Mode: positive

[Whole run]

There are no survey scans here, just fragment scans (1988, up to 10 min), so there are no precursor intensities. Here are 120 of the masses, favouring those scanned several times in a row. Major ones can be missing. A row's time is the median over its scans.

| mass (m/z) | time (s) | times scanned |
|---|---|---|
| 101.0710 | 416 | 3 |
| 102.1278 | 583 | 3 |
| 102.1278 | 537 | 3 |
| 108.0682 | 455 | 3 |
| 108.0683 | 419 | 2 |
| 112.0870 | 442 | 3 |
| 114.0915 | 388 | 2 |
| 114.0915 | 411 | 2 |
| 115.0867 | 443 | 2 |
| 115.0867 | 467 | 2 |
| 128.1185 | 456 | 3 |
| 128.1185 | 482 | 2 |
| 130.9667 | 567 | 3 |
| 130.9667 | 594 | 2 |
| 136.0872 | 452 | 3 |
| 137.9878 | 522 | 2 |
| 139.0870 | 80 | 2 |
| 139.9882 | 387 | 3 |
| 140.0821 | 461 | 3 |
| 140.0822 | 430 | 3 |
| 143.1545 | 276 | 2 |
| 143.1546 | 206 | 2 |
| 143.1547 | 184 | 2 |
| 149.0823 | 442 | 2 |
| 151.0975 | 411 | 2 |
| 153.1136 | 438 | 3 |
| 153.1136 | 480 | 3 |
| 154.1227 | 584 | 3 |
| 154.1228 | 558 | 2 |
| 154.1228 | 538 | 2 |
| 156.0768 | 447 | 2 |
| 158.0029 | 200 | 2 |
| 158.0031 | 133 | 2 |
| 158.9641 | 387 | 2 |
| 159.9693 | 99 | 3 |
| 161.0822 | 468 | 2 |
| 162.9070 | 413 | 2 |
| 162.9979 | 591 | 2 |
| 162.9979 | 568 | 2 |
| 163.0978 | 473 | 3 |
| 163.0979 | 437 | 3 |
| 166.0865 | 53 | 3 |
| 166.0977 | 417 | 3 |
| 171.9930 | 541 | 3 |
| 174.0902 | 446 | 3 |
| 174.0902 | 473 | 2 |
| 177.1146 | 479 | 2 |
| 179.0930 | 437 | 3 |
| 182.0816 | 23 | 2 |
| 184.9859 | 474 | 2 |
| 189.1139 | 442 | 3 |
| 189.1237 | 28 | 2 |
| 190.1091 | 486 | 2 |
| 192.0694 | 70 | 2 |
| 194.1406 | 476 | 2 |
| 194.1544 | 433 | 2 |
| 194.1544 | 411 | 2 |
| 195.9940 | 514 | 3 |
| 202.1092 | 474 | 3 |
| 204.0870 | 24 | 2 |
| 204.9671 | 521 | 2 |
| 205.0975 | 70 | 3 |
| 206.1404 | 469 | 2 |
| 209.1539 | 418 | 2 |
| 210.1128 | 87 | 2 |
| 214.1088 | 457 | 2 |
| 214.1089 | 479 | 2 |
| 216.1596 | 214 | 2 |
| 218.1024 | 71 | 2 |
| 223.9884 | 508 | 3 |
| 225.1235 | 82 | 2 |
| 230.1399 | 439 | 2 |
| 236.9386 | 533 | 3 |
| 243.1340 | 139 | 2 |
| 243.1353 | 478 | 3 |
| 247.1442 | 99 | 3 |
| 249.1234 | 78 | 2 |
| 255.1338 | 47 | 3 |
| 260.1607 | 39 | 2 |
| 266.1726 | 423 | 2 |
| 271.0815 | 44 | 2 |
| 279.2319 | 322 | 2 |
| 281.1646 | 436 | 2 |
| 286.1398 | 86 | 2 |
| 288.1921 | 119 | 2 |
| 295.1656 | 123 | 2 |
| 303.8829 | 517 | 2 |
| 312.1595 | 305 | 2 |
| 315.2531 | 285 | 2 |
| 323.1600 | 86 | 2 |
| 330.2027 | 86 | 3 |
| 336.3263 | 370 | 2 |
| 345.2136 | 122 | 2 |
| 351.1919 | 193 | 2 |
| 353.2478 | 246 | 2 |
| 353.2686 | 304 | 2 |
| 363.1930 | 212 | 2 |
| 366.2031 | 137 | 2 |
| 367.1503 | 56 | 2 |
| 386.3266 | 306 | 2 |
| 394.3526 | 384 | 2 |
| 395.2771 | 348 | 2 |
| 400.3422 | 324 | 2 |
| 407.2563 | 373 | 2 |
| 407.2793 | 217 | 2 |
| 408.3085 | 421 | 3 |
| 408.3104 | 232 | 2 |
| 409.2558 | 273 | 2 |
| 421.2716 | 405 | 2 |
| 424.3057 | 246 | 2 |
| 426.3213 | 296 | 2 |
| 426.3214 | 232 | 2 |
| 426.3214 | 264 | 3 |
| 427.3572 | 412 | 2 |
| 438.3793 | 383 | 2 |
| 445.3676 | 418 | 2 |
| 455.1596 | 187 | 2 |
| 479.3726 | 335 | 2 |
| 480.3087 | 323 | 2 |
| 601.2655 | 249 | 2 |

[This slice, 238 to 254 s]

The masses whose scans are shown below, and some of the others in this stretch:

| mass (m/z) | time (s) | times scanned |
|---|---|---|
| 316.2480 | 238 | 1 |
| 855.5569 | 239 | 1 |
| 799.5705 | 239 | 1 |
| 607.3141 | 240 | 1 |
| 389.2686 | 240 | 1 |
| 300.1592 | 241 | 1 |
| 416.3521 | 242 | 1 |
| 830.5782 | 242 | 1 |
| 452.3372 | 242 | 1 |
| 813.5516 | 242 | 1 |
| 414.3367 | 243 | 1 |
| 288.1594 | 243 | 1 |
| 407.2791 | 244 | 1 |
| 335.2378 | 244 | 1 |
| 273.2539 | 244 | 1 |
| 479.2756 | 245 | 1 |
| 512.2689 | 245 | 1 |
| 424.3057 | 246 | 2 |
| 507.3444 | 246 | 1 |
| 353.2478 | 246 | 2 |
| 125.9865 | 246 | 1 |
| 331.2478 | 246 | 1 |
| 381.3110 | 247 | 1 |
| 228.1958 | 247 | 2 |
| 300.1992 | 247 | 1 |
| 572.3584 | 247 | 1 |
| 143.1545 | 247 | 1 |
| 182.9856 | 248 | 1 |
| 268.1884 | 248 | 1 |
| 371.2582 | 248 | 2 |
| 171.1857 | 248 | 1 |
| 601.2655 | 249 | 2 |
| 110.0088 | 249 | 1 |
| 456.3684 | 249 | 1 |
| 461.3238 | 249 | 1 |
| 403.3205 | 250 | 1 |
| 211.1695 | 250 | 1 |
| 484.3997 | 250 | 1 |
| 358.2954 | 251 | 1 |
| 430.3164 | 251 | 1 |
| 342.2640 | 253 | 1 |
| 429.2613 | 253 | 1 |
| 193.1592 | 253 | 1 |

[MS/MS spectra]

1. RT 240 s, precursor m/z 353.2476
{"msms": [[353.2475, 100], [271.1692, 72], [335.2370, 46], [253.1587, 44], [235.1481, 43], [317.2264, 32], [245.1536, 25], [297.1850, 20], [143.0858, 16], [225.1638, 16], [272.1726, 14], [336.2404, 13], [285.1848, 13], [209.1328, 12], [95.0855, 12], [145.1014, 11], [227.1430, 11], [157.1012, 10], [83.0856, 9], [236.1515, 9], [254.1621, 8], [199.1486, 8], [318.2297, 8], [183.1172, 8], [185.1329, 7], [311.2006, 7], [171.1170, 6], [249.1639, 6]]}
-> Composition C24H33O2+; not identified further. Class: Steroids and steroid derivatives. Possibly formed in the source.
Assigned peaks: 83.0856: C6H11+; 95.0855: C7H11+; 143.0858: C11H11+; 145.1014: C11H13+; 157.1012: C12H13+ (C12H20O2 lost); 171.1170: C13H15+ (C11H18O2 lost); 183.1172: C14H15+ (C10H18O2 lost); 185.1329: C14H17+ (C10H16O2 lost); 199.1486: C15H19+ (C9H14O2 lost); 209.1328: C16H17+ (C8H16O2 lost); 225.1638: C17H21+ (C7H12O2 lost); 227.1430: C16H19O+ (C8H14O lost); 235.1481: C18H19+ (C6H14O2 lost); 245.1536: C16H21O2+ (C8H12 lost); 249.1639: C19H21+ (C5H12O2 lost); 253.1587: C18H21O+ (C6H12O lost); 271.1692: C18H23O2+ (C6H10 lost); 285.1848: C19H25O2+ (C5H8 lost); 297.1850: C20H25O2+ (C4H8 lost); 311.2006: C21H27O2+ (C3H6 lost); 317.2264: C24H29+ (2 H2O lost); 335.2370: C24H31O+ (H2O lost); 353.2475: precursor

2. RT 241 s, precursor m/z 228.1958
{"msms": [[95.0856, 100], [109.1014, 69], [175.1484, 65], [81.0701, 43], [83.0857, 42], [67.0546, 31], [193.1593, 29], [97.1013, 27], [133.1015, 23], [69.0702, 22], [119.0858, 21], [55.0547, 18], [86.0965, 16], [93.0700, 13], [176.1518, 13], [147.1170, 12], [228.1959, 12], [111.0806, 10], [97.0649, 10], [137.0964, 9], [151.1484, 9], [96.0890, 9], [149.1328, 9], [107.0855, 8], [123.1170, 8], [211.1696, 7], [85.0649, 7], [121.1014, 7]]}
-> Composition C13H26NO2+; not identified further. Class: Fatty Acyls.
Assigned peaks: 55.0547: C4H7+ (C9H19NO2 lost); 67.0546: C5H7+ (C8H19NO2 lost); 69.0702: C5H9+ (C8H17NO2 lost); 81.0701: C6H9+ (C7H17NO2 lost); 83.0857: C6H11+ (C7H15NO2 lost); 85.0649: C5H9O+ (C8H17NO lost); 86.0965: C5H12N+ (C8H14O2 lost); 93.0700: C7H9+; 95.0856: C7H11+ (C6H15NO2 lost); 97.0649: C6H9O+ (C7H17NO lost); 97.1013: C7H13+ (C6H13NO2 lost); 107.0855: C8H11+; 109.1014: C8H13+ (C5H13NO2 lost); 111.0806: C7H11O+ (C6H15NO lost); 119.0858: C9H11+; 121.1014: C9H13+; 123.1170: C9H15+ (C4H11NO2 lost); 133.1015: C10H13+; 147.1170: C11H15+; 149.1328: C11H17+; 151.1484: C11H19+ (C2H7NO2 lost); 175.1484: C13H19+ (2 H2O + NH3 lost); 193.1593: C13H21O+ (H2O + NH3 lost); 211.1696: C13H23O2+ (NH3 lost); 228.1959: precursor

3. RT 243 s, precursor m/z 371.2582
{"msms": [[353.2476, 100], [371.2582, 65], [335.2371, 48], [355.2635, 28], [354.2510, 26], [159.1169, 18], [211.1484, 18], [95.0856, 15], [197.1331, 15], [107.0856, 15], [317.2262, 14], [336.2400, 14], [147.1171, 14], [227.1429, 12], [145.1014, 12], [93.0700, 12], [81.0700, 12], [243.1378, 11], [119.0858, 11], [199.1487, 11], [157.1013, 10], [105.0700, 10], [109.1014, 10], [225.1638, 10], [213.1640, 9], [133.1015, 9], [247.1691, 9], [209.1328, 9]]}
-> Composition C24H35O3+; not identified further. Class: Steroids and steroid derivatives.
Assigned peaks: 81.0700: C6H9+; 93.0700: C7H9+; 95.0856: C7H11+; 105.0700: C8H9+; 107.0856: C8H11+; 109.1014: C8H13+; 119.0858: C9H11+; 133.1015: C10H13+; 145.1014: C11H13+; 147.1171: C11H15+; 157.1013: C12H13+; 159.1169: C12H15+; 197.1331: C15H17+ (C9H18O3 lost); 199.1487: C15H19+ (C9H16O3 lost); 209.1328: C16H17+ (C8H18O3 lost); 211.1484: C16H19+ (C8H16O3 lost); 213.1640: C16H21+ (C8H14O3 lost); 225.1638: C17H21+ (C7H14O3 lost); 227.1429: C16H19O+ (C8H16O2 lost); 243.1378: C16H19O2+ (C8H16O lost); 247.1691: C16H23O2+ (C8H12O lost); 317.2262: C24H29+ (3 H2O lost); 335.2371: C24H31O+ (2 H2O lost); 353.2476: C24H33O2+ (H2O lost); 371.2582: precursor

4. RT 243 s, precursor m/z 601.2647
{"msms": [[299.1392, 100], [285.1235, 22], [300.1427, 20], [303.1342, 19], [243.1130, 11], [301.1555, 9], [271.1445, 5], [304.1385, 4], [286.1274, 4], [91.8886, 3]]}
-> Composition C33H37N4O7+; not identified further. Class: Tetrapyrroles and derivatives.
Assigned peaks: 243.1130: C14H15N2O2+; 271.1445: C16H19N2O2+; 285.1235: C16H17N2O3+; 299.1392: C17H19N2O3+; 301.1555: C17H21N2O3+; 303.1342: C16H19N2O4+

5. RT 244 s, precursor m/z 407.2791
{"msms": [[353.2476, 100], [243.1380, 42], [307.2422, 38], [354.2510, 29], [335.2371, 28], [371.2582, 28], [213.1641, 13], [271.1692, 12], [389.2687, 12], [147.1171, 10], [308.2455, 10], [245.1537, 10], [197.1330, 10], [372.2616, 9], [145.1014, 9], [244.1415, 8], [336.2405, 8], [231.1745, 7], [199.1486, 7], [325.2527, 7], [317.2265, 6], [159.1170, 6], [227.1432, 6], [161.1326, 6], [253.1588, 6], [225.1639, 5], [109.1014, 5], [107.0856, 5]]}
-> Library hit: 3-alpha-7-beta-12-keto; C24H38O5; [M+H]+; CC(CCC(=O)O)C1CCC2C3C(O)CC4CC(O)CCC4(C)C3CC(=O)C12C. Belongs to Lipids and lipid-like molecules > Steroids and steroid derivatives.
Assigned peaks: 107.0856: C8H11+; 109.1014: C8H13+; 145.1014: C11H13+; 147.1171: C11H15+; 159.1170: C12H15+; 161.1326: C12H17+; 197.1330: C15H17+; 199.1486: C15H19+; 213.1641: C16H21+ (C8H18O5 lost); 231.1745: C16H23O+ (C8H16O4 lost); 245.1537: C16H21O2+ (C8H18O3 lost); 307.2422: C23H31+; 317.2265: C24H29+; 325.2527: C23H33O+; 335.2371: C24H31O+; 353.2476: C24H33O2+ (3 H2O lost); 371.2582: C24H35O3+ (2 H2O lost); 389.2687: C24H37O4+ (H2O lost)

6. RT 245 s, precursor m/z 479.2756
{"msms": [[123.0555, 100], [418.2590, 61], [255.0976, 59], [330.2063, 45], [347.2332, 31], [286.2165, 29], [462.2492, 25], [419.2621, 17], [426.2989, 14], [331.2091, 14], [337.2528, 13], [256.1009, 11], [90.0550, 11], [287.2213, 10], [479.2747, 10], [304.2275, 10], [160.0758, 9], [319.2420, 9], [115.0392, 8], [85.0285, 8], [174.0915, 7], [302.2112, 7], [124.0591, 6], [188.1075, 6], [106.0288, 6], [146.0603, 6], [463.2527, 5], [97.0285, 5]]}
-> Composition C25H39N2O7+; not identified further.
Assigned peaks: 85.0285: C4H5O2+; 90.0550: C3H8NO2+; 97.0285: C5H5O2+; 106.0288: C6H4NO+; 115.0392: C5H7O3+; 123.0555: C6H7N2O+; 146.0603: C9H8NO+; 160.0758: C10H10NO+; 174.0915: C11H12NO+; 188.1075: C12H14NO+; 255.0976: C11H15N2O5+; 286.2165: C19H28NO+ (C6H11NO6 lost); 302.2112: C19H28NO2+ (C6H11NO5 lost); 304.2275: C19H30NO2+ (C6H9NO5 lost); 319.2420: C24H31+; 330.2063: C20H28NO3+ (C5H11NO4 lost); 337.2528: C24H33O+ (CH6N2O6 lost); 347.2332: C20H31N2O3+ (C5H8O4 lost); 418.2590: C24H36NO5+ (CH3NO2 lost); 462.2492: C25H36NO7+ (NH3 lost); 479.2747: precursor

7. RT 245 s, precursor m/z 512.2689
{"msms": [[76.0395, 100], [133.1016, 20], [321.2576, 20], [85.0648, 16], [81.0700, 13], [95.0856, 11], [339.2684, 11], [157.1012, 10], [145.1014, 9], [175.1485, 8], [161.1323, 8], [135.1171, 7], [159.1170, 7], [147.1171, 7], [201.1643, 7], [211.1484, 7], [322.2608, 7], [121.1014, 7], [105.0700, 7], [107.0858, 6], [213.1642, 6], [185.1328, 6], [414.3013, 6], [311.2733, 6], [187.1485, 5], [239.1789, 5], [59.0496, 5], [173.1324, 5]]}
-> Likely formula C26H41NO7S ([M+H]+, ion C26H42NO7S+). Class: Steroids and steroid derivatives.
Chance of each structure: CC(CCC(=O)NCC(=O)O)C1CCC2C3CC=C4CC(OS(=O)(=O)O)CCC4(C)C3CCC12C as [M+H]+ (0.27); CC(CCC(=O)NCC(=O)O)C1CCC2C3C(O)CC4CC(OS(=O)(=O)O)CCC4(C)C3CCC12C as [M+H-H2O]+ (0.05); none of these (0.68)
Assigned peaks: 59.0496: C3H7O+; 76.0395: C2H6NO2+; 81.0700: C6H9+; 85.0648: C5H9O+; 95.0856: C7H11+; 105.0700: C8H9+; 107.0858: C8H11+; 121.1014: C9H13+; 133.1016: C10H13+; 135.1171: C10H15+; 145.1014: C11H13+; 147.1171: C11H15+; 157.1012: C12H13+; 159.1170: C12H15+; 161.1323: C12H17+; 173.1324: C13H17+; 175.1485: C13H19+; 185.1328: C14H17+; 187.1485: C14H19+; 201.1643: C15H21+; 211.1484: C16H19+; 213.1642: C16H21+; 239.1789: C18H23+; 311.2733: C23H35+; 321.2576: C24H33+; 339.2684: C24H35O+ (C2H7NO6S lost); 414.3013: C26H40NO3+ (H2O4S lost)

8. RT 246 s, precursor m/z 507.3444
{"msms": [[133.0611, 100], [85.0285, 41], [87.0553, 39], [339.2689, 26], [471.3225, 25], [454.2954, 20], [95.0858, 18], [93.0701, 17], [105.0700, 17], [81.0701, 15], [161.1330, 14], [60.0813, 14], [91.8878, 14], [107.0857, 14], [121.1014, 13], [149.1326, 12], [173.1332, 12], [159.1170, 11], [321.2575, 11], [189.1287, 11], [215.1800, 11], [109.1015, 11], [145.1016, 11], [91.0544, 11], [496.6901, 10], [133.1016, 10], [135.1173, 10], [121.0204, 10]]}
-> [M+H]+ of C28H46N2O6; a weak lead is Asn-UDCA, CC(CCC(=O)NC(CC(N)=O)C(=O)O)C1CCC2C3C(O)CC4CC(O)CCC4(C)C3CCC12C or something close to it. Class: Steroids and steroid derivatives.
Chance of each structure for C28H46N2O6 [M+H]+: Asn-UDCA, CC(CCC(=O)NC(CC(N)=O)C(=O)O)C1CCC2C3C(O)CC4CC(O)CCC4(C)C3CCC12C (0.15); none of these (0.85)
Assigned peaks: 60.0813: C3H10N+; 81.0701: C6H9+; 85.0285: C4H5O2+; 87.0553: C3H7N2O+; 91.0544: C7H7+; 93.0701: C7H9+; 95.0858: C7H11+; 105.0700: C8H9+; 107.0857: C8H11+; 109.1015: C8H13+; 121.1014: C9H13+; 133.0611: C4H9N2O3+; 133.1016: C10H13+; 135.1173: C10H15+; 145.1016: C11H13+; 149.1326: C11H17+; 159.1170: C12H15+; 161.1330: C12H17+; 173.1332: C13H17+; 189.1287: C13H17O+; 215.1800: C16H23+; 339.2689: C24H35O+ (C4H12N2O5 lost); 454.2954: C28H40NO4+ (2 H2O + NH3 lost); 471.3225: C28H43N2O4+ (2 H2O lost)

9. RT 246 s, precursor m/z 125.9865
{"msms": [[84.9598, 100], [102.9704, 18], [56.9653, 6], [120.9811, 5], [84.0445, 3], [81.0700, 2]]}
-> Probably not a sample metabolite as such: calcium adduct ion, CaC3H4NO2+.

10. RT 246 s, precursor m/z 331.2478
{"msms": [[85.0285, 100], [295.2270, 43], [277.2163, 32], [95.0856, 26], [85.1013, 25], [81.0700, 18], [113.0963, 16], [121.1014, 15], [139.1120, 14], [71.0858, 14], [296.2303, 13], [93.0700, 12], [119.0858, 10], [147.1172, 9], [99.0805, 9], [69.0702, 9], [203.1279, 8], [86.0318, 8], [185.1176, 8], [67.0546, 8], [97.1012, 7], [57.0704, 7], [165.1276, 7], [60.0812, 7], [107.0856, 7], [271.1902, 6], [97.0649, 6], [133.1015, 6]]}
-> Likely formula C18H34O5 ([M+H]+, ion C18H35O5+).
Assigned peaks: 57.0704: C4H9+; 67.0546: C5H7+; 69.0702: C5H9+; 71.0858: C5H11+; 81.0700: C6H9+; 85.0285: C4H5O2+; 85.1013: C6H13+; 93.0700: C7H9+; 95.0856: C7H11+; 97.0649: C6H9O+; 97.1012: C7H13+; 99.0805: C6H11O+; 107.0856: C8H11+; 113.0963: C7H13O+; 119.0858: C9H11+; 121.1014: C9H13+; 133.1015: C10H13+; 139.1120: C9H15O+ (C9H20O4 lost); 147.1172: C11H15+; 165.1276: C11H17O+; 185.1176: C10H17O3+ (C8H18O2 lost); 203.1279: C10H19O4+ (C8H16O lost); 271.1902: C15H27O4+ (C3H8O lost); 277.2163: C18H29O2+ (3 H2O lost); 295.2270: C18H31O3+ (2 H2O lost)

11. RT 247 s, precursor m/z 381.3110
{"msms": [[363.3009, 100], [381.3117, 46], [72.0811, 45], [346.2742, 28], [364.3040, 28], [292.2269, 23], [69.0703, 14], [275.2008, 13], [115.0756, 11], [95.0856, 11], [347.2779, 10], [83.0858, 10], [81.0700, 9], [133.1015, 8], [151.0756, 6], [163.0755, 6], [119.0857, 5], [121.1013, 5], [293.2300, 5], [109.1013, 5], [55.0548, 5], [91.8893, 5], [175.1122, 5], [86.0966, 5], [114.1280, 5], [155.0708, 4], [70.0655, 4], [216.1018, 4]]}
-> Likely formula C22H40N2O3 ([M+H]+, ion C22H41N2O3+).
Assigned peaks: 55.0548: C4H7+; 69.0703: C5H9+; 70.0655: C4H8N+; 72.0811: C4H10N+; 81.0700: C6H9+; 83.0858: C6H11+; 86.0966: C5H12N+; 95.0856: C7H11+; 109.1013: C8H13+; 114.1280: C7H16N+; 115.0756: C6H11O2+; 119.0857: C9H11+; 121.1013: C9H13+; 133.1015: C10H13+; 151.0756: C9H11O2+; 155.0708: C8H11O3+; 163.0755: C10H11O2+; 175.1122: C12H15O+; 292.2269: C18H30NO2+ (C4H11NO lost); 346.2742: C22H36NO2+ (H2O + NH3 lost); 363.3009: C22H39N2O2+ (H2O lost); 381.3117: precursor

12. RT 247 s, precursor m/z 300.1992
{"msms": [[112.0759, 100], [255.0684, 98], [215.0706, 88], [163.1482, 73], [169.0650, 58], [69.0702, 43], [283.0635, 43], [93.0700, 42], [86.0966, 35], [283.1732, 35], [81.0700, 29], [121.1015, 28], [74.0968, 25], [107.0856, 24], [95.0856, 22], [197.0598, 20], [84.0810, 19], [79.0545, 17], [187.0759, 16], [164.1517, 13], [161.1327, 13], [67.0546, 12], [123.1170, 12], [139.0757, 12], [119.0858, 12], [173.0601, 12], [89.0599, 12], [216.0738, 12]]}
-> Composition C16H30NO2S+; not identified further. This scan alone may not settle the call.
Assigned peaks: 67.0546: C5H7+; 69.0702: C5H9+; 74.0968: C4H12N+; 79.0545: C6H7+; 81.0700: C6H9+; 84.0810: C5H10N+; 86.0966: C5H12N+; 93.0700: C7H9+; 95.0856: C7H11+; 107.0856: C8H11+ (C8H19NO2S lost); 112.0759: C6H10NO+ (C10H20OS lost); 119.0858: C9H11+; 121.1015: C9H13+ (C7H17NO2S lost); 123.1170: C9H15+ (C7H15NO2S lost); 139.0757: C8H11O2+ (C8H19NS lost); 161.1327: C12H17+; 163.1482: C12H19+ (C4H11NO2S lost); 283.1732: C16H27O2S+ (NH3 lost)

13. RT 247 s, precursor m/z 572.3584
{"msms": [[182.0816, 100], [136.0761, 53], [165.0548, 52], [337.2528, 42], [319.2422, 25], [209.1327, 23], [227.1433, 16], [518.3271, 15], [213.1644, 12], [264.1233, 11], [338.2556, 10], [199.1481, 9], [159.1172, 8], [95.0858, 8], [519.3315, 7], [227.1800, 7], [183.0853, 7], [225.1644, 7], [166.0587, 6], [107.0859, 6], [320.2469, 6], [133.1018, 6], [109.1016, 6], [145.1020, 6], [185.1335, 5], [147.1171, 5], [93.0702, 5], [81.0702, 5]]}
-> [M+H]+, C33H49NO7, CC(CCC(=O)NC(Cc1ccc(O)cc1)C(=O)O)C1CCC2C3C(O)CC4CC(O)CCC4(C)C3CC(O)C12C, Tyr-CA [level 2] Alternative with the same formula: Tyr-aMCA (CC(CCC(=O)NC(Cc1ccc(O)cc1)C(=O)O)C1CCC2C3C(O)C(O)C4CC(O)CCC4(C)C3CCC12C).
Assigned peaks: 107.0859: C8H11+; 133.1018: C10H13+; 136.0761: C8H10NO+; 145.1020: C11H13+; 147.1171: C11H15+; 159.1172: C12H15+; 165.0548: C9H9O3+; 182.0816: C9H12NO3+; 185.1335: C14H17+; 199.1481: C15H19+; 209.1327: C16H17+; 213.1644: C16H21+; 225.1644: C17H21+; 227.1433: C16H19O+; 227.1800: C17H23+; 264.1233: C14H18NO4+; 319.2422: C24H31+; 337.2528: C24H33O+; 518.3271: C33H44NO4+ (3 H2O lost); 519.3315: C30H47O7+ (C3H3N lost)

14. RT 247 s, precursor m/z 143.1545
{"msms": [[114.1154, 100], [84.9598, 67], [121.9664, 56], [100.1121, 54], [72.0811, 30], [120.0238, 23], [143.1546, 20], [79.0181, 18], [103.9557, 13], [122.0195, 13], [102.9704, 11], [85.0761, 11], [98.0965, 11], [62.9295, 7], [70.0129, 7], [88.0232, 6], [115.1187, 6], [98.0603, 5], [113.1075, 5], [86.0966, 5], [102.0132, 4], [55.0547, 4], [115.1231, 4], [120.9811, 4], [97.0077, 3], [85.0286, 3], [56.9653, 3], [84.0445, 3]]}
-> Likely formula C8H18N2 ([M+H]+, ion C8H19N2+).
Assigned peaks: 55.0547: C4H7+ (C4H12N2 lost); 72.0811: C4H10N+ (C4H9N lost); 85.0761: C4H9N2+ (C4H10 lost); 86.0966: C5H12N+ (C3H7N lost); 98.0965: C6H12N+ (C2H7N lost); 100.1121: C6H14N+ (C2H5N lost); 113.1075: C6H13N2+ (C2H6 lost); 115.1231: C6H15N2+ (C2H4 lost); 143.1546: precursor

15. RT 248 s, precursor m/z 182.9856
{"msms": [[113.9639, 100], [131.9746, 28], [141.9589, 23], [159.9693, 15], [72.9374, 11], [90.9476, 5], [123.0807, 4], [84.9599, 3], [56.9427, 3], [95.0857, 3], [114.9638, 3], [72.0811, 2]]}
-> Reads as inorganic or metal-containing ion.

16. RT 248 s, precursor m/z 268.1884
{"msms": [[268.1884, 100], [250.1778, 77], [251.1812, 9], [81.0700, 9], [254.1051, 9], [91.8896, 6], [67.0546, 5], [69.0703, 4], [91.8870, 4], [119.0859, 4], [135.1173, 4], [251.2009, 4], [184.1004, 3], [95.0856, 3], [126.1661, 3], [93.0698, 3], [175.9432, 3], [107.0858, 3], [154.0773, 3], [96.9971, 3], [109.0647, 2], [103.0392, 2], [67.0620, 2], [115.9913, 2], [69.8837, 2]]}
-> Losses from the precursor: H2O to 250.1778. Small ions: 69.0703 C5H9+, 67.0546 C5H7+. Candidate ion formulas, none certain: C13H27NNaO3+ 0.20.

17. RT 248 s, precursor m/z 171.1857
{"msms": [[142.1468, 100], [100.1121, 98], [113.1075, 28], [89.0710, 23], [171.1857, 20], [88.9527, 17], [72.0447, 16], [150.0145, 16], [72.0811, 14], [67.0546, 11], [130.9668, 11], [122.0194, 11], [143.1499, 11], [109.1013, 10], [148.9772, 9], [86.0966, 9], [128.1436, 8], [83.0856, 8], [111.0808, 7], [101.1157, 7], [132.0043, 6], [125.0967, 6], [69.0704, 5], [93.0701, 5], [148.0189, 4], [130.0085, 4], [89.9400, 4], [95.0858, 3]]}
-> Likely formula C10H22N2 ([M+H]+, ion C10H23N2+).
Assigned peaks: 67.0546: C5H7+; 69.0704: C5H9+ (C5H14N2 lost); 72.0811: C4H10N+ (C6H13N lost); 83.0856: C6H11+ (C4H12N2 lost); 86.0966: C5H12N+ (C5H11N lost); 93.0701: C7H9+; 100.1121: C6H14N+ (C4H9N lost); 113.1075: C6H13N2+ (C4H10 lost); 128.1436: C8H18N+ (C2H5N lost); 171.1857: precursor

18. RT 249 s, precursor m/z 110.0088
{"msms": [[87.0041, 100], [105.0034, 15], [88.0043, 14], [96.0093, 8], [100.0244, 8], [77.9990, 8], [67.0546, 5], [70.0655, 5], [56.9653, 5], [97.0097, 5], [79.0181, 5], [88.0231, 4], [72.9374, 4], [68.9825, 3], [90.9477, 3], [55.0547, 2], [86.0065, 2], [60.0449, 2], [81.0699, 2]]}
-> Probably not a sample metabolite as such: magnesium adduct ion, MgC3H4NO2+.

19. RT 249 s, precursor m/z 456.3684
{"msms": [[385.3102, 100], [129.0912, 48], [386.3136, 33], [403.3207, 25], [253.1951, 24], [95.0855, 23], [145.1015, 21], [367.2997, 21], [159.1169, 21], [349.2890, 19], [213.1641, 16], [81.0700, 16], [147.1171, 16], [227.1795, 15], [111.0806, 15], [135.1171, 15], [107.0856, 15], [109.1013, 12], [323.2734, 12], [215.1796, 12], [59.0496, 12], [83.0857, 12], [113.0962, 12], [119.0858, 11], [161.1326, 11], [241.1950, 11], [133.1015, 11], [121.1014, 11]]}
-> [M+NH4]+ of C26H46O5; a weak lead is CC(O)C(O)CCC(C)C1CCC2C3C(O)CC4CC(O)CCC4(C)C3CC(O)C12C or something close to it. Class: Steroids and steroid derivatives.
Chance of each structure for C26H46O5 [M+NH4]+: CC(O)C(O)CCC(C)C1CCC2C3C(O)CC4CC(O)CCC4(C)C3CC(O)C12C (0.22); CC(CCC(O)CCO)C1CCC2C3C(O)CC4CC(O)CCC4(C)C3CC(O)C12C (0.13); none of these (0.65)
Assigned peaks: 59.0496: C3H7O+; 81.0700: C6H9+; 83.0857: C6H11+; 95.0855: C7H11+; 107.0856: C8H11+; 109.1013: C8H13+; 111.0806: C7H11O+; 113.0962: C7H13O+; 119.0858: C9H11+; 121.1014: C9H13+; 129.0912: C7H13O2+; 133.1015: C10H13+; 135.1171: C10H15+; 145.1015: C11H13+; 147.1171: C11H15+; 159.1169: C12H15+; 161.1326: C12H17+; 213.1641: C16H21+; 215.1796: C16H23+; 227.1795: C17H23+; 241.1950: C18H25+; 323.2734: C24H35+; 367.2997: C26H39O+; 385.3102: C26H41O2+; 403.3207: C26H43O3+ (2 H2O + NH3 lost)

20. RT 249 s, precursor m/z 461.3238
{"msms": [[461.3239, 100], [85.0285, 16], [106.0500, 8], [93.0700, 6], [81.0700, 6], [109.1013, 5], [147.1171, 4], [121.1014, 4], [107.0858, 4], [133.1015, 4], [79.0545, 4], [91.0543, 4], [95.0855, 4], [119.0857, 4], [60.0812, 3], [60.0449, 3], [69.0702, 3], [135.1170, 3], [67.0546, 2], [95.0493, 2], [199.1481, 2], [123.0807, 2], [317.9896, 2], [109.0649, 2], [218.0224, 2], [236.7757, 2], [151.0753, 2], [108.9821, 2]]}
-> Appears at about the same time as scan 19, and together they fit one molecule, C26H46O5, as [M+NH4]+ there and [M+Na]+ here. [M+Na]+ of C26H46O5; a weak lead is CC(O)C(O)CCC(C)C1CCC2C3C(O)CC4CC(O)CCC4(C)C3CC(O)C12C or something close to it. Class: Steroids and steroid derivatives. This ion alone may not settle the call.
Assigned peaks: 67.0546: C5H7+; 69.0702: C5H9+; 79.0545: C6H7+; 81.0700: C6H9+; 85.0285: C4H5O2+; 91.0543: C7H7+; 93.0700: C7H9+; 95.0493: C6H7O+; 95.0855: C7H11+; 107.0858: C8H11+; 109.0649: C7H9O+; 109.1013: C8H13+; 119.0857: C9H11+; 121.1014: C9H13+; 123.0807: C8H11O+; 133.1015: C10H13+; 135.1170: C10H15+; 147.1171: C11H15+; 151.0753: C9H11O2+; 199.1481: C15H19+; 461.3239: precursor

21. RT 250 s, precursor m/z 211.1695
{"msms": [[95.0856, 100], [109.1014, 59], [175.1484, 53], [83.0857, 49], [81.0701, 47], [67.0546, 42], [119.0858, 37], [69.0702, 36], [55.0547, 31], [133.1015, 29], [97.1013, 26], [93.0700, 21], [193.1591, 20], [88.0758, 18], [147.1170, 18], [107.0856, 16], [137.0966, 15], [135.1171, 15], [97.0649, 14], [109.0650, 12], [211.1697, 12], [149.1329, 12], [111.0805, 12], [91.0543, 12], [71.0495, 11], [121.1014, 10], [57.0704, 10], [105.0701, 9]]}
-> Likely the lipid FA 13:1;O (C13H24O3, [M+H-H2O]+).
Assigned peaks: 55.0547: C4H7+ (C9H16O2 lost); 57.0704: C4H9+ (C9H14O2 lost); 67.0546: C5H7+ (C8H16O2 lost); 69.0702: C5H9+ (C8H14O2 lost); 71.0495: C4H7O+ (C9H16O lost); 81.0701: C6H9+ (C7H14O2 lost); 83.0857: C6H11+ (C7H12O2 lost); 91.0543: C7H7+; 93.0700: C7H9+ (C6H14O2 lost); 95.0856: C7H11+ (C6H12O2 lost); 97.0649: C6H9O+ (C7H14O lost); 97.1013: C7H13+ (C6H10O2 lost); 105.0701: C8H9+; 107.0856: C8H11+ (C5H12O2 lost); 109.0650: C7H9O+ (C6H14O lost); 109.1014: C8H13+ (C5H10O2 lost); 111.0805: C7H11O+ (C6H12O lost); 121.1014: C9H13+ (C4H10O2 lost); 133.1015: C10H13+; 135.1171: C10H15+ (C3H8O2 lost); 137.0966: C9H13O+ (C4H10O lost); 147.1170: C11H15+; 149.1329: C11H17+ (C2H6O2 lost); 175.1484: C13H19+ (2 H2O lost); 193.1591: C13H21O+ (H2O lost); 211.1697: precursor

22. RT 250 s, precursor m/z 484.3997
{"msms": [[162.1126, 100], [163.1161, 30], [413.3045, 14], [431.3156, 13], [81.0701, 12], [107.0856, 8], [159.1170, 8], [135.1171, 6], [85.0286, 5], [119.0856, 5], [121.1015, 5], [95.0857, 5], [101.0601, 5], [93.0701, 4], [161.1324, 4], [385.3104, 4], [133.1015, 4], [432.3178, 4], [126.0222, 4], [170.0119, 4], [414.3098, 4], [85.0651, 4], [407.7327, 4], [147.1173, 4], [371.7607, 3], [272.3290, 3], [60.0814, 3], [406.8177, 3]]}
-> Small ions: 162.1126 C7H16NO3+, 159.1170 C12H15+, 135.1171 C10H15+, 119.0856 C9H11+, 107.0856 C8H11+, 85.0286 C4H5O2+, 81.0701 C6H9+.

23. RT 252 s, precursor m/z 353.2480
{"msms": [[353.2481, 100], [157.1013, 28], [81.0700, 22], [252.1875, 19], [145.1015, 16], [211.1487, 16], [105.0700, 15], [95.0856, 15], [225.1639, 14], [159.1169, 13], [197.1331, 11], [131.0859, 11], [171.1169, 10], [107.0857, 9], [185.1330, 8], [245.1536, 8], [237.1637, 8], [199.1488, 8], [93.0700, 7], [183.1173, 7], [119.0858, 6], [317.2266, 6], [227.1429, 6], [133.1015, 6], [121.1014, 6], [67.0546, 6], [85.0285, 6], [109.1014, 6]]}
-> Composition C24H33O2+; not identified further. Class: Steroids and steroid derivatives. Possibly formed in the source.
Assigned peaks: 67.0546: C5H7+; 81.0700: C6H9+; 85.0285: C4H5O2+; 93.0700: C7H9+; 95.0856: C7H11+; 105.0700: C8H9+; 107.0857: C8H11+; 109.1014: C8H13+; 119.0858: C9H11+; 121.1014: C9H13+; 131.0859: C10H11+; 133.1015: C10H13+; 145.1015: C11H13+; 157.1013: C12H13+ (C12H20O2 lost); 159.1169: C12H15+ (C12H18O2 lost); 171.1169: C13H15+ (C11H18O2 lost); 183.1173: C14H15+ (C10H18O2 lost); 185.1330: C14H17+ (C10H16O2 lost); 197.1331: C15H17+ (C9H16O2 lost); 199.1488: C15H19+ (C9H14O2 lost); 211.1487: C16H19+ (C8H14O2 lost); 225.1639: C17H21+ (C7H12O2 lost); 227.1429: C16H19O+ (C8H14O lost); 237.1637: C18H21+ (C6H12O2 lost); 245.1536: C16H21O2+ (C8H12 lost); 252.1875: C19H24+•; 317.2266: C24H29+ (2 H2O lost); 353.2481: precursor

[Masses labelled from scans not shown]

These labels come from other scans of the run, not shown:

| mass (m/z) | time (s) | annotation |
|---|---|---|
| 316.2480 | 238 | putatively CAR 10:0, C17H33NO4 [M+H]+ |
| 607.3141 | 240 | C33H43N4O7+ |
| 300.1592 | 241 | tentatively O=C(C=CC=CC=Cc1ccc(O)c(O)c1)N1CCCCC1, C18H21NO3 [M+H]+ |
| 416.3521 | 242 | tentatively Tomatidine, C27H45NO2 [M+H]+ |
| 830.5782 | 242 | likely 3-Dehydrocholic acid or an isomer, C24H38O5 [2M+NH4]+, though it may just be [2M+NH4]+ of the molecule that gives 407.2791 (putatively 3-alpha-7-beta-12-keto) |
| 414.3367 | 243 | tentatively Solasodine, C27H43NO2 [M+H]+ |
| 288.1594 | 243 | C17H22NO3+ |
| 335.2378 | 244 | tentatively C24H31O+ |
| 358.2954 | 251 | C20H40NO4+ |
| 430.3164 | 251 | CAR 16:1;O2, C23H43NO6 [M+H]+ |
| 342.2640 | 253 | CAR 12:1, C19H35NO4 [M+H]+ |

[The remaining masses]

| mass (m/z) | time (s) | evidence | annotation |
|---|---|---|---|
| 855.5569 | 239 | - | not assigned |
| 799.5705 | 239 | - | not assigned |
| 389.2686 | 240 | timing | probably [M+H-H2O]+ of the molecule that gives 407.2791 (putatively 3-alpha-7-beta-12-keto) |
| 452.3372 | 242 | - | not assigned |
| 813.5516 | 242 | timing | probably [2M+H]+ of the molecule that gives 407.2791 (putatively 3-alpha-7-beta-12-keto) |
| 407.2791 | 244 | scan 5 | putatively 3-alpha-7-beta-12-keto, C24H38O5 [M+H]+ |
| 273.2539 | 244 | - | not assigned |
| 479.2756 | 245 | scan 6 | C25H39N2O7+ |
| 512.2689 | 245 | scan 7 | probably C26H41NO7S [M+H]+ |
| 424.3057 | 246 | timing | probably [M+NH4]+ of the molecule that gives 407.2791 (putatively 3-alpha-7-beta-12-keto) |
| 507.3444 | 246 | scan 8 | tentatively Asn-UDCA or an isomer, C28H46N2O6 [M+H]+ |
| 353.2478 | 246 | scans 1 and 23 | C24H33O2+ |
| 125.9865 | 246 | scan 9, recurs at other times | probably a calcium adduct ion (perhaps background, or a peak's tail) |
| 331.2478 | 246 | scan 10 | probably C18H34O5 [M+H]+ |
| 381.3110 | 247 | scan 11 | probably C22H40N2O3 [M+H]+ |
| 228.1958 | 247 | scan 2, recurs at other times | C13H26NO2+ (perhaps background, or a peak's tail) |
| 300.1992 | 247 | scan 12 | probably C16H30NO2S+ |
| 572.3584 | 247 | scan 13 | putatively Tyr-CA or an isomer, C33H49NO7 [M+H]+ |
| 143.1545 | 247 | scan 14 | probably C8H18N2 [M+H]+ |
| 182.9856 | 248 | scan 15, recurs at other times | probably an inorganic or metal-containing ion (perhaps background, or a peak's tail) |
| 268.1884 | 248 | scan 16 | not assigned |
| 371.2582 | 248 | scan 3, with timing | probably [M+H-2H2O]+ of the molecule that gives 407.2791 (putatively 3-alpha-7-beta-12-keto) |
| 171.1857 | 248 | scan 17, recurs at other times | probably C10H22N2 [M+H]+ (perhaps background, or a peak's tail) |
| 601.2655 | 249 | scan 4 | C33H37N4O7+ |
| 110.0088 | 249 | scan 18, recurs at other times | probably a magnesium adduct ion (perhaps background, or a peak's tail) |
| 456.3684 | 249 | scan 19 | tentatively CC(O)C(O)CCC(C)C1CCC2C3C(O)CC4CC(O)CCC4(C)C3CC(O)C12C or an isomer, C26H46O5 [M+NH4]+ |
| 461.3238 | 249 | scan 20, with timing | probably [M+Na]+ of the molecule that gives 456.3684 (C26H46O5) |
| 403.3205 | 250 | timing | probably [M+H-2H2O]+ of the molecule that gives 456.3684 (C26H46O5) |
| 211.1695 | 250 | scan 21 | likely FA 13:1;O, C13H24O3 [M+H-H2O]+ |
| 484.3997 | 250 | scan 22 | not assigned |
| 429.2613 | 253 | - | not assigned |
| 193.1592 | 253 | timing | probably [M+H-2H2O]+ of the molecule that gives 211.1695 (likely FA 13:1;O) |

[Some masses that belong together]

- At 244 s, 5 masses probably come from one molecule, putatively 3-alpha-7-beta-12-keto (C24H38O5): 407.2791 [M+H]+, 424.3057 [M+NH4]+, 389.2686 [M+H-H2O]+, 371.2582 [M+H-2H2O]+ and 813.5516 [2M+H]+.
- At 249 s, 3 masses probably come from one molecule, tentatively CC(O)C(O)CCC(C)C1CCC2C3C(O)CC4CC(O)CCC4(C)C3CC(O)C12C or an isomer (C26H46O5): 456.3684 [M+NH4]+, 461.3238 [M+Na]+ and 403.3205 [M+H-2H2O]+.
- At 250 s, 2 masses probably come from one molecule, likely FA 13:1;O (C13H24O3): 211.1695 [M+H-H2O]+ and 193.1592 [M+H-2H2O]+.